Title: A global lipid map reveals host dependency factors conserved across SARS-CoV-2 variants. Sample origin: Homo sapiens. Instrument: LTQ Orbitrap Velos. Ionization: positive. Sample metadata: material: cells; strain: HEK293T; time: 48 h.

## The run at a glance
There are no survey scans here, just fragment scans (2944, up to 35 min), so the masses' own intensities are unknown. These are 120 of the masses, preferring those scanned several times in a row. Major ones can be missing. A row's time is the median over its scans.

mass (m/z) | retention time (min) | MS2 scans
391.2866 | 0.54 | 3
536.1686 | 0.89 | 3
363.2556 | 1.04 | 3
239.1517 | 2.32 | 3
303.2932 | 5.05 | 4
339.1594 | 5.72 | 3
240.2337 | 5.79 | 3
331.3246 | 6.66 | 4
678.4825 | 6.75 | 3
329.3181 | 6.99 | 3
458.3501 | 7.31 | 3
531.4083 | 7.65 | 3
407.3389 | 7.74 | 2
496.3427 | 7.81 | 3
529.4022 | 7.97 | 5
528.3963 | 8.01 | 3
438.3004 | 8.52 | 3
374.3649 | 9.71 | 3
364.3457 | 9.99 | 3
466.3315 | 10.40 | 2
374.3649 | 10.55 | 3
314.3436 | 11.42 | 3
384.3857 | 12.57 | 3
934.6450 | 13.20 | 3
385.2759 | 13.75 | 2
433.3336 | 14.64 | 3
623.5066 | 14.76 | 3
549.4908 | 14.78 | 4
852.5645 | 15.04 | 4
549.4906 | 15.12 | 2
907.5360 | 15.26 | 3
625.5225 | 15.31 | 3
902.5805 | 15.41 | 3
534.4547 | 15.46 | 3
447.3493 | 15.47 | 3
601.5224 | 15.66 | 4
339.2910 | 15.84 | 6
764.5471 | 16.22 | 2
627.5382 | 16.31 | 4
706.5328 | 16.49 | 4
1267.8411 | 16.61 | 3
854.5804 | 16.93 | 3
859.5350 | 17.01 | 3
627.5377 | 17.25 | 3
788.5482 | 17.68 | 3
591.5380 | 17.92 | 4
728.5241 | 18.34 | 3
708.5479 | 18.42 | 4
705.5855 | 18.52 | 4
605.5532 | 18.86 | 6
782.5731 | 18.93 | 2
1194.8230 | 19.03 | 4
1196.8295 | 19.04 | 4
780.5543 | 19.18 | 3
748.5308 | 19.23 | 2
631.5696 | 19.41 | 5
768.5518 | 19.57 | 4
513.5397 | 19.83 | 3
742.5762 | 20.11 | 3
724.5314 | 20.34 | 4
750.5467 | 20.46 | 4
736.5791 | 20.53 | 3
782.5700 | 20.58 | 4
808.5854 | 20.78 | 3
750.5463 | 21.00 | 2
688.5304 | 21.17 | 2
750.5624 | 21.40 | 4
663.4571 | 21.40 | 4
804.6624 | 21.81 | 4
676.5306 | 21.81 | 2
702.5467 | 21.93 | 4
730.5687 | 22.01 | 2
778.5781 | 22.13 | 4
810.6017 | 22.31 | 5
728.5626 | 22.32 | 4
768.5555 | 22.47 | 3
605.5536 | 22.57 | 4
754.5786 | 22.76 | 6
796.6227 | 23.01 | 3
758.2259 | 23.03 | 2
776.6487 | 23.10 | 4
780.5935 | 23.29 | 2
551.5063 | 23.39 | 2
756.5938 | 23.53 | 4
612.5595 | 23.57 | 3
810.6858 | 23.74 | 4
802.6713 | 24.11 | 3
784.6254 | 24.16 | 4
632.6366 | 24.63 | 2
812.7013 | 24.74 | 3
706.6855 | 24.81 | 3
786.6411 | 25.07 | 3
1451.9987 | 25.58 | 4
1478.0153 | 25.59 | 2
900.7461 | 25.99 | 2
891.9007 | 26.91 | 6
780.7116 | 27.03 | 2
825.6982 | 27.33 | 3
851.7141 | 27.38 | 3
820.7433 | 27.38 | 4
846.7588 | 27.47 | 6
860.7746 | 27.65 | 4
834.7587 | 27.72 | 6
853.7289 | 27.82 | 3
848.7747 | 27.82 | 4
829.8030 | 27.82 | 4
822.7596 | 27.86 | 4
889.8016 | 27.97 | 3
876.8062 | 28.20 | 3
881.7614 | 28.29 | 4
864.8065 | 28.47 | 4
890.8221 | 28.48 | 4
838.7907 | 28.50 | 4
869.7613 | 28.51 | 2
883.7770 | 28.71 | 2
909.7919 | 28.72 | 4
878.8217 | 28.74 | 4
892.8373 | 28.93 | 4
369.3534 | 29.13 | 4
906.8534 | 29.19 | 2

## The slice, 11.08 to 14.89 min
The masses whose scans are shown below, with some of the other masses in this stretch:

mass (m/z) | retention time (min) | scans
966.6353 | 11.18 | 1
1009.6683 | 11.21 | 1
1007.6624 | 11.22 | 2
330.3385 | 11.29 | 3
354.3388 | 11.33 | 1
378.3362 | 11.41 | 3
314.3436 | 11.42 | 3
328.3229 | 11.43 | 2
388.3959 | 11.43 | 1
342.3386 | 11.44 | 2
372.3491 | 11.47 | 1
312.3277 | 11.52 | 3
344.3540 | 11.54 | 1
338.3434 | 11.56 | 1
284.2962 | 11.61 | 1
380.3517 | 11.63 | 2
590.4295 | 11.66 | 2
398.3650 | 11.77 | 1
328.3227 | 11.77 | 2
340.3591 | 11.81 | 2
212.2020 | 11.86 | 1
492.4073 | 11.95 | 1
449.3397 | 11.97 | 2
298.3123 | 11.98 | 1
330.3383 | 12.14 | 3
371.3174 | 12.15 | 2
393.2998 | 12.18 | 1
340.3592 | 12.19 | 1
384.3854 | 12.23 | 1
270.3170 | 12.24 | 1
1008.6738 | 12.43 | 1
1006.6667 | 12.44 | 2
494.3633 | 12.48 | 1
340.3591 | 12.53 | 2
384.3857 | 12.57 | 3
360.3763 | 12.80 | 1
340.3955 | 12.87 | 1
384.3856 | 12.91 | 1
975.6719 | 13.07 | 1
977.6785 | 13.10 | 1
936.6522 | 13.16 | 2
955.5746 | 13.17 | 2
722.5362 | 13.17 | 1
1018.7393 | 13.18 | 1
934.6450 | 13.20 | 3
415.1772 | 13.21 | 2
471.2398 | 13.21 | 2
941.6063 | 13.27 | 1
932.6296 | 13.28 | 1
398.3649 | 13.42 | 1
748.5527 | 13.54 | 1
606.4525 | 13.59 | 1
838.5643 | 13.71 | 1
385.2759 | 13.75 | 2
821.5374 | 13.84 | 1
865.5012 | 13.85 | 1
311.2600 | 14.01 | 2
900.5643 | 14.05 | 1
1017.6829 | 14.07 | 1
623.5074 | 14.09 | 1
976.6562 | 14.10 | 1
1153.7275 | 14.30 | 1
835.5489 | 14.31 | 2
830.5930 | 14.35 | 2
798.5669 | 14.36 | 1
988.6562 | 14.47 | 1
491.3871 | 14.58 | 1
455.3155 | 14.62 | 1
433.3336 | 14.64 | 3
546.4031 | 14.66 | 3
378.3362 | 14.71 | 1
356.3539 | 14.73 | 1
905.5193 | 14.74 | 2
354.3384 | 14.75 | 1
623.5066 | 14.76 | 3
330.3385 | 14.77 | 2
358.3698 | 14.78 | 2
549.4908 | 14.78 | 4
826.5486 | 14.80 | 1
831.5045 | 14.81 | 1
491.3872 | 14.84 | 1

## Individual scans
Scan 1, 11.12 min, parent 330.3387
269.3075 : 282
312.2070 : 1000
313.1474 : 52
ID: Best ion formula, uncertain: C20H44NO2+. Much of the strong signal is not assigned to this ion.

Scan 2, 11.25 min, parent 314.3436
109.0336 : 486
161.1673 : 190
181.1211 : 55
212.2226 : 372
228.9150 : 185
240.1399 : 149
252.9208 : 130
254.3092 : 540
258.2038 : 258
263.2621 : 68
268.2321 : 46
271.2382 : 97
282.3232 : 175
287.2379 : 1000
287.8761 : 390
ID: Best ion formula, uncertain: C20H44NO+. This scan alone may not settle the call. Much of the strong signal is not assigned to this ion.

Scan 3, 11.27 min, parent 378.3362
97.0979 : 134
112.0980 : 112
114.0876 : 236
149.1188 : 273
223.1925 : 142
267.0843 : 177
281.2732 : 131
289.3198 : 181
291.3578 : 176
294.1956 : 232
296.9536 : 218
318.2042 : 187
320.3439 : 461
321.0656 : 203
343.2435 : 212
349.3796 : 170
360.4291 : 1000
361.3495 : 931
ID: Best ion formula, uncertain: C22H45NNaO2+. This ion alone may not settle the call. Much of the strong signal is not assigned to this ion.

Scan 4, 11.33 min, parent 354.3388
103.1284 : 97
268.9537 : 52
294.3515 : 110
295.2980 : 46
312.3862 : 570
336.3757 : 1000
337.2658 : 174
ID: Best ion formula, uncertain: C22H44NO2+. This scan alone may not settle the call. Much of the strong signal is not assigned to this ion.

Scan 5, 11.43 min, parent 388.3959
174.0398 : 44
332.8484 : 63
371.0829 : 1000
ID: Best ion formula, uncertain: C27H50N+. Much of the strong signal is not assigned to this ion.

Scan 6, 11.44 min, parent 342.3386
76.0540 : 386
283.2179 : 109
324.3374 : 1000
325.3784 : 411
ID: Composition C21H44NO2+; not identified further. This scan alone may not settle the call. Much of the strong signal is not assigned to this ion.

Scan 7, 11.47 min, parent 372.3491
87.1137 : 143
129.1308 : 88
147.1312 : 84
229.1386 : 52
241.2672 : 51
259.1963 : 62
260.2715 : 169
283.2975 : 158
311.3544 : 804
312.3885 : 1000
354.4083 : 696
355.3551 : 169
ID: Best ion formula, uncertain: C22H46NO3+. Much of the strong signal is not assigned to this ion.

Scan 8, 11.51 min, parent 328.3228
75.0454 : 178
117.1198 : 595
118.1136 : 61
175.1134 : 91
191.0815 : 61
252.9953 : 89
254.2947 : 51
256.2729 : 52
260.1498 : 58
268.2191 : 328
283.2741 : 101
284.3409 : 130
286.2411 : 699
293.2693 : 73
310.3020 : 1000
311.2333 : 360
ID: Best ion formula, uncertain: C20H42NO2+. Much of the strong signal is not assigned to this ion.

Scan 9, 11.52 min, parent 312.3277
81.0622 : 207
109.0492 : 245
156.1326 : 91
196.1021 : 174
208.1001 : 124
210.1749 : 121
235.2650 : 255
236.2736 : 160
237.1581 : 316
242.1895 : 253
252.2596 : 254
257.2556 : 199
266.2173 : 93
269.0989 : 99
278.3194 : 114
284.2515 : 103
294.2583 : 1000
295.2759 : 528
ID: Best ion formula, uncertain: C20H42NO+. This scan alone may not settle the call. Much of the strong signal is not assigned to this ion.

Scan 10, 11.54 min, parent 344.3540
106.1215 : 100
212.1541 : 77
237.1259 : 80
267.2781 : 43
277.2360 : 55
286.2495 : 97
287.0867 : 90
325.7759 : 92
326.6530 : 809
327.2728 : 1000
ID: Best ion formula, uncertain: C21H46NO2+. Much of the strong signal is not assigned to this ion.

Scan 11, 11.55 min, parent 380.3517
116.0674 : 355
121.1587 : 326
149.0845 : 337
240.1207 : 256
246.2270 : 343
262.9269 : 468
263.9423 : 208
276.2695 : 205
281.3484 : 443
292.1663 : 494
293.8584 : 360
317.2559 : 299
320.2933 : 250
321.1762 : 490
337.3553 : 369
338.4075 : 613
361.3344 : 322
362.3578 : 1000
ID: Best ion formula, uncertain: C22H47NNaO2+. This ion alone may not settle the call. Much of the strong signal is not assigned to this ion.

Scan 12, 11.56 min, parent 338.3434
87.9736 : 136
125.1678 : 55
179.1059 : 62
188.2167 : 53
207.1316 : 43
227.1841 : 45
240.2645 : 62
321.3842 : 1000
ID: Best ion formula, uncertain: C22H44NO+. This scan alone may not settle the call. Much of the strong signal is not assigned to this ion.

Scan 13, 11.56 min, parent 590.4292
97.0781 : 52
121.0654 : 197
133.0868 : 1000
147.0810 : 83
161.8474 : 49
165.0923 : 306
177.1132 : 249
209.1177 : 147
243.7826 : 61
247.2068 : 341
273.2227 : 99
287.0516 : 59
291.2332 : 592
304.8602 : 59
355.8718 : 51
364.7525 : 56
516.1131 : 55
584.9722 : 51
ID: Tentatively CCCCCCCCCc1ccc(OCCOCCOCCOCCOCCOCCOCCOCCO)cc1 or a related isomer (C31H56O9, [M+NH4]+). (p = 0.52).
Annotated peaks: 291.2332 C19H31O2+ | 273.2227 C19H29O+ | 247.2068 C17H27O+ | 209.1177 C12H17O3+ | 165.0923 C10H13O2+ | 147.0810 C10H11O+ | 121.0654 C8H9O+
Ranked candidates for C31H56O9 [M+NH4]+: CCCCCCCCCc1ccc(OCCOCCOCCOCCOCCOCCOCCOCCO)cc1 (34%) | CCC(C)CCC(CC)c1ccc(OCCOCCOCCOCCOCCOCCOCCOCCO)cc1 (4%) | CCCCCCC(C)(C)c1ccc(OCCOCCOCCOCCOCCOCCOCCOCCO)cc1 (4%) | CCCCC(CCCC)c1ccc(OCCOCCOCCOCCOCCOCCOCCOCCO)cc1 (3%) | not listed (55%)

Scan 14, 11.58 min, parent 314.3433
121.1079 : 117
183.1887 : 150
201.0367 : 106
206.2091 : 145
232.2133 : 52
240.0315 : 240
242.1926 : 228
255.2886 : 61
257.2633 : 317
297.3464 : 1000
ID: Best ion formula, uncertain: C20H44NO+. This scan alone may not settle the call. Much of the strong signal is not assigned to this ion.

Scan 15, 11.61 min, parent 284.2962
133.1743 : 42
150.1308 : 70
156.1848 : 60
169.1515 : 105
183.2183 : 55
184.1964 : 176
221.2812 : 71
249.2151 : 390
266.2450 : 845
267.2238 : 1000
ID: Composition C18H38NO+; not identified further. This scan alone may not settle the call. Much of the strong signal is not assigned to this ion.

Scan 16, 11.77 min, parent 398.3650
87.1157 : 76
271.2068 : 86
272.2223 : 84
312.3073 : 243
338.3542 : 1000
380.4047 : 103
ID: Composition C24H48NO3+; not identified further. This scan alone may not settle the call.

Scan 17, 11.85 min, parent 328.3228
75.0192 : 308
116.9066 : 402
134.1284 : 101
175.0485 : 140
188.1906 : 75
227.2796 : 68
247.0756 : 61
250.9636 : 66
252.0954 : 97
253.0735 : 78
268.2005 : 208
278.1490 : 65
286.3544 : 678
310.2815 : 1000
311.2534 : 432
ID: Best ion formula, uncertain: C20H42NO2+. Much of the strong signal is not assigned to this ion.

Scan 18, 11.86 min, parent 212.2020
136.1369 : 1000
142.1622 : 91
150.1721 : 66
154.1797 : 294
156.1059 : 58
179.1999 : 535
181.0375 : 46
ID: Best ion formula, uncertain: C13H26NO+. Much of the strong signal is not assigned to this ion.

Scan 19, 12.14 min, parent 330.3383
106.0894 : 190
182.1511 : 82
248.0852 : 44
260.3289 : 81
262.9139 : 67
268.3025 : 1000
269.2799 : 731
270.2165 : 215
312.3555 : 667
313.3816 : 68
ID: Best ion formula, uncertain: C20H44NO2+. Much of the strong signal is not assigned to this ion.

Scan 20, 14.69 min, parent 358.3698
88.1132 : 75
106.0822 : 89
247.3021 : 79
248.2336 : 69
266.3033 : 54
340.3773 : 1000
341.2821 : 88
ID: Composition C22H48NO2+; not identified further.

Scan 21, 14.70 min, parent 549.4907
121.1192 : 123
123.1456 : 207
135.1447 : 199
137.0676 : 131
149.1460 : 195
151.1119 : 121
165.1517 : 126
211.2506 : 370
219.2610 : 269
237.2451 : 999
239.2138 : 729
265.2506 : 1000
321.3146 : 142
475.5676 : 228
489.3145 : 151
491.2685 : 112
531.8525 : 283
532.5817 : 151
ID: Composition C35H65O4+; not identified further. This scan alone may not settle the call. Much of the strong signal is not assigned to this ion.

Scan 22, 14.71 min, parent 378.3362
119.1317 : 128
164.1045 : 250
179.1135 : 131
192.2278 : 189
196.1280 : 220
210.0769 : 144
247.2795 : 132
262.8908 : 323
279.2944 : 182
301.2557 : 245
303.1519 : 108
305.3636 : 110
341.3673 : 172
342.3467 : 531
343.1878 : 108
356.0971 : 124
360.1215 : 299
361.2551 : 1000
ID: Composition C22H45NNaO2+; not identified further. This ion alone may not settle the call. Much of the strong signal is not assigned to this ion.

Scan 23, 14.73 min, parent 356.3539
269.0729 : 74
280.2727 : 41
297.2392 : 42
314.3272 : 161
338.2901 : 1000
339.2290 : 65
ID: Composition C22H46NO2+; not identified further. Much of the strong signal is not assigned to this ion.

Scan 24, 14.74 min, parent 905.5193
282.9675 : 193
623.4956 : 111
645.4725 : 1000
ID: Lipid PI 38:6 (C47H79O13P, [M+Na]+); chains and positions are not fixed. This scan alone may not settle the call. (p = 0.91)

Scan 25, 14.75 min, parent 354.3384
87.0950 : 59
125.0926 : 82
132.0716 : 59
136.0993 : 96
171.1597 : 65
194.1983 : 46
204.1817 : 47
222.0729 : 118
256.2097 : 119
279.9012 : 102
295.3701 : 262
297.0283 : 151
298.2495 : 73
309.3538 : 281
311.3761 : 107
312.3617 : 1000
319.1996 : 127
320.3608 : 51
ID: Best ion formula, uncertain: C22H44NO2+. Much of the strong signal is not assigned to this ion.

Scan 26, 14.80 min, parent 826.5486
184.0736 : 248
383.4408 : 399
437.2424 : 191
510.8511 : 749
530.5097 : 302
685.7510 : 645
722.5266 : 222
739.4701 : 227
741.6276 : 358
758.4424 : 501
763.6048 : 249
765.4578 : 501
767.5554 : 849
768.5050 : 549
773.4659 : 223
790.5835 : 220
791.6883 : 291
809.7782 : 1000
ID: Best ion formula, uncertain: C41H81NO13P+. This ion alone may not settle the call. Much of the strong signal is not assigned to this ion.

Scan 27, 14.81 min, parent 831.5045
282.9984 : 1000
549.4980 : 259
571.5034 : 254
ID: C41H77NaO13P+; most likely C41H77O13P as [M+Na]+. No structure assigned. (p = 0.85) Likely class: Glycerophospholipids. This scan alone may not settle the call.

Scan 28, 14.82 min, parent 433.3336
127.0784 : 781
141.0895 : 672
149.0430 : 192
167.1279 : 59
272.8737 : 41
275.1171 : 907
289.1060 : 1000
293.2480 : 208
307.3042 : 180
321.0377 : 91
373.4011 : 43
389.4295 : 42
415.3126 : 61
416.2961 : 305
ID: Best ion formula, uncertain: C27H45O4+. This scan alone may not settle the call. Much of the strong signal is not assigned to this ion.

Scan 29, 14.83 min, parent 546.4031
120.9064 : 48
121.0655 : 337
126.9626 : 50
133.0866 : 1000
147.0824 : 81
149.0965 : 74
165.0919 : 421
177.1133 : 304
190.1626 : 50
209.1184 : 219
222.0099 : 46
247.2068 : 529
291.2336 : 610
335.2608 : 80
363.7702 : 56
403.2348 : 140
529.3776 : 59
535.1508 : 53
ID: Tentatively CCCCCCCCCc1ccc(OCCOCCOCCOCCOCCOCCOCCO)cc1 or a related isomer (C29H52O8, [M+NH4]+). (p = 0.51).
Annotated peaks: 529.3776 C29H53O8+ (loss of NH3) | 403.2348 C20H35O8+ | 291.2336 C19H31O2+ | 247.2068 C17H27O+ | 209.1184 C12H17O3+ | 165.0919 C10H13O2+ | 149.0965 C10H13O+ | 121.0655 C8H9O+
Ranked candidates for C29H52O8 [M+NH4]+: CCCCCCCCCc1ccc(OCCOCCOCCOCCOCCOCCOCCO)cc1 (21%) | CCCCCCC(C)(C)c1ccc(OCCOCCOCCOCCOCCOCCOCCO)cc1 (17%) | not listed (62%)

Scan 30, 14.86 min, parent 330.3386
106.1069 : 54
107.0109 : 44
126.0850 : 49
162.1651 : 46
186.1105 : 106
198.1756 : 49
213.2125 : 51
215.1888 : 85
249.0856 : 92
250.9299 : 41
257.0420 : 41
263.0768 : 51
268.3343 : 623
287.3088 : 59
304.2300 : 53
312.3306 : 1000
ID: Best ion formula, uncertain: C20H44NO2+.

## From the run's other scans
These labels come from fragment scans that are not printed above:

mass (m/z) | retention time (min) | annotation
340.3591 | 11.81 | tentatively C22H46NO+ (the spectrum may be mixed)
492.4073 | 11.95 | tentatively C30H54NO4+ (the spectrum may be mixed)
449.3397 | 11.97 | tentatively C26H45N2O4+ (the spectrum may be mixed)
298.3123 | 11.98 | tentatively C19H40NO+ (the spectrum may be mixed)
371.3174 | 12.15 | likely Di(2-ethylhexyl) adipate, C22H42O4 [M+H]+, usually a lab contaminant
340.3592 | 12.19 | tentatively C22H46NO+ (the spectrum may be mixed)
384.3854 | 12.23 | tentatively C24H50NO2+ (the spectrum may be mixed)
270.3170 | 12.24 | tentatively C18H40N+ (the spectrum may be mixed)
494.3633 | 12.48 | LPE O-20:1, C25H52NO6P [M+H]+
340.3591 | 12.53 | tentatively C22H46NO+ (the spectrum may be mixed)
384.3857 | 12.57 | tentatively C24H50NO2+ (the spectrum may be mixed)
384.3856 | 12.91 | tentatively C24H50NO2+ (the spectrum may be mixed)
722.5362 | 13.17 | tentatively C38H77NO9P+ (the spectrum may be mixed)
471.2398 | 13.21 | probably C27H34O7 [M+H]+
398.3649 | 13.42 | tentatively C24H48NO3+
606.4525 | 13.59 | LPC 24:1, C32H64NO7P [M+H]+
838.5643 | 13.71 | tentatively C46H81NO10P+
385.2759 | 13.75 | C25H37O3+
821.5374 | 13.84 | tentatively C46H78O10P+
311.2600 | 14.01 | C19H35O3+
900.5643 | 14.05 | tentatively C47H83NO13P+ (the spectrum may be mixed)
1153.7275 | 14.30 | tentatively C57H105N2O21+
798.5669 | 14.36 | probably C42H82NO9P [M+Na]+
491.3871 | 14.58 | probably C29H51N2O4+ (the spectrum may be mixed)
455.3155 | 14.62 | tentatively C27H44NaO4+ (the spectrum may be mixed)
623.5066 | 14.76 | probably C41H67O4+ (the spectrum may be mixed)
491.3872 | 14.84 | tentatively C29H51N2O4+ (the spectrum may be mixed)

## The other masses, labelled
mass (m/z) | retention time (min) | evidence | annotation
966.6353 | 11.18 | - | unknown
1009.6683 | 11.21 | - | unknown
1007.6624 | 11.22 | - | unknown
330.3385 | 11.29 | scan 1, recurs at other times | tentatively C20H44NO2+ (the spectrum may be mixed) (perhaps background, or a peak's tail)
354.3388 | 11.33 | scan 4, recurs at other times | tentatively C22H44NO2+ (the spectrum may be mixed) (perhaps background, or a peak's tail)
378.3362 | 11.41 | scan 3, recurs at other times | tentatively C22H45NNaO2+ (the spectrum may be mixed) (perhaps background, or a peak's tail)
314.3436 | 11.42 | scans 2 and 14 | tentatively C20H44NO+ (the spectrum may be mixed)
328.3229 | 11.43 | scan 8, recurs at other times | tentatively C20H42NO2+ (the spectrum may be mixed) (perhaps background, or a peak's tail)
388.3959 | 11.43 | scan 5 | tentatively C27H50N+ (the spectrum may be mixed)
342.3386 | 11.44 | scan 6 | probably C21H44NO2+ (the spectrum may be mixed)
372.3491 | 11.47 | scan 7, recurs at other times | tentatively C22H46NO3+ (the spectrum may be mixed) (perhaps background, or a peak's tail)
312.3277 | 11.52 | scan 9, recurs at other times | tentatively C20H42NO+ (the spectrum may be mixed) (perhaps background, or a peak's tail)
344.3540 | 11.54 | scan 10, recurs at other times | tentatively C21H46NO2+ (the spectrum may be mixed) (perhaps background, or a peak's tail)
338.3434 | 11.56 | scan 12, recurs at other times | tentatively C22H44NO+ (the spectrum may be mixed) (perhaps background, or a peak's tail)
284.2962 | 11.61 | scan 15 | probably C18H38NO+ (the spectrum may be mixed)
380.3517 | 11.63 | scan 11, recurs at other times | tentatively C22H47NNaO2+ (the spectrum may be mixed) (perhaps background, or a peak's tail)
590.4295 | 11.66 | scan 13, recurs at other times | tentatively CCCCCCCCCc1ccc(OCCOCCOCCOCCOCCOCCOCCOCCO)cc1 or an isomer, C31H56O9 [M+NH4]+, usually a lab contaminant (perhaps background, or a peak's tail)
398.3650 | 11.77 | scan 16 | probably C24H48NO3+
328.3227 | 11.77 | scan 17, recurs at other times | tentatively C20H42NO2+ (the spectrum may be mixed) (perhaps background, or a peak's tail)
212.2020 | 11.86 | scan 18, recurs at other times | tentatively C13H26NO+ (the spectrum may be mixed) (perhaps background, or a peak's tail)
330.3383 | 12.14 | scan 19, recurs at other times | tentatively C20H44NO2+ (the spectrum may be mixed) (perhaps background, or a peak's tail)
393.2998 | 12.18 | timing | probably [M+Na]+ of the molecule that gives 371.3174 (likely Di(2-ethylhexyl) adipate), usually a lab contaminant
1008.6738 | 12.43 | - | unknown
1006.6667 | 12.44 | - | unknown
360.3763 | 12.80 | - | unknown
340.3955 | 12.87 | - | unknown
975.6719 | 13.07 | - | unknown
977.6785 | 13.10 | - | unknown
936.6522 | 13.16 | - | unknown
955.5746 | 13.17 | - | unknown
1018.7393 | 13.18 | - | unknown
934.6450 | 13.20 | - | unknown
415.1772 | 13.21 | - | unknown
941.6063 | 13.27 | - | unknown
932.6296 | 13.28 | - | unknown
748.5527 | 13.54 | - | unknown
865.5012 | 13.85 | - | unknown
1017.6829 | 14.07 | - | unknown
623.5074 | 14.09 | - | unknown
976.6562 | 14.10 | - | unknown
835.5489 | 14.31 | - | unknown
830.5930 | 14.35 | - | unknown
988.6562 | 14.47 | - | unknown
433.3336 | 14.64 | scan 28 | tentatively C27H45O4+ (the spectrum may be mixed)
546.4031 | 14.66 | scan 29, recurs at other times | tentatively CCCCCCCCCc1ccc(OCCOCCOCCOCCOCCOCCOCCO)cc1 or an isomer, C29H52O8 [M+NH4]+, usually a lab contaminant (perhaps background, or a peak's tail)
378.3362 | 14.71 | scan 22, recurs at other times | probably C22H45NNaO2+ (the spectrum may be mixed) (perhaps background, or a peak's tail)
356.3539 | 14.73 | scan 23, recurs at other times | probably C22H46NO2+ (the spectrum may be mixed) (perhaps background, or a peak's tail)
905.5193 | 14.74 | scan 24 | likely PI 38:6, C47H79O13P [M+Na]+
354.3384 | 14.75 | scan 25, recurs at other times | tentatively C22H44NO2+ (the spectrum may be mixed) (perhaps background, or a peak's tail)
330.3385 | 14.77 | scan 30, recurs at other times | tentatively C20H44NO2+ (perhaps background, or a peak's tail)
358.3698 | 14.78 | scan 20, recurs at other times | probably C22H48NO2+ (perhaps background, or a peak's tail)
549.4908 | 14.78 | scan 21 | probably C35H65O4+ (the spectrum may be mixed)
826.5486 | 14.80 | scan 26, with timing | probably [M+NH4]+ of the molecule that gives 831.5045 (C41H77O13P)
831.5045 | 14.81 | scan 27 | probably C41H77O13P [M+Na]+

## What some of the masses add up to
- At 12.15 min, 2 masses probably come from one molecule, likely Di(2-ethylhexyl) adipate (C22H42O4), usually a lab contaminant: 371.3174 [M+H]+ and 393.2998 [M+Na]+.
- At 14.81 min, 2 masses probably come from one molecule, C41H77O13P: 831.5045 [M+Na]+ and 826.5486 [M+NH4]+.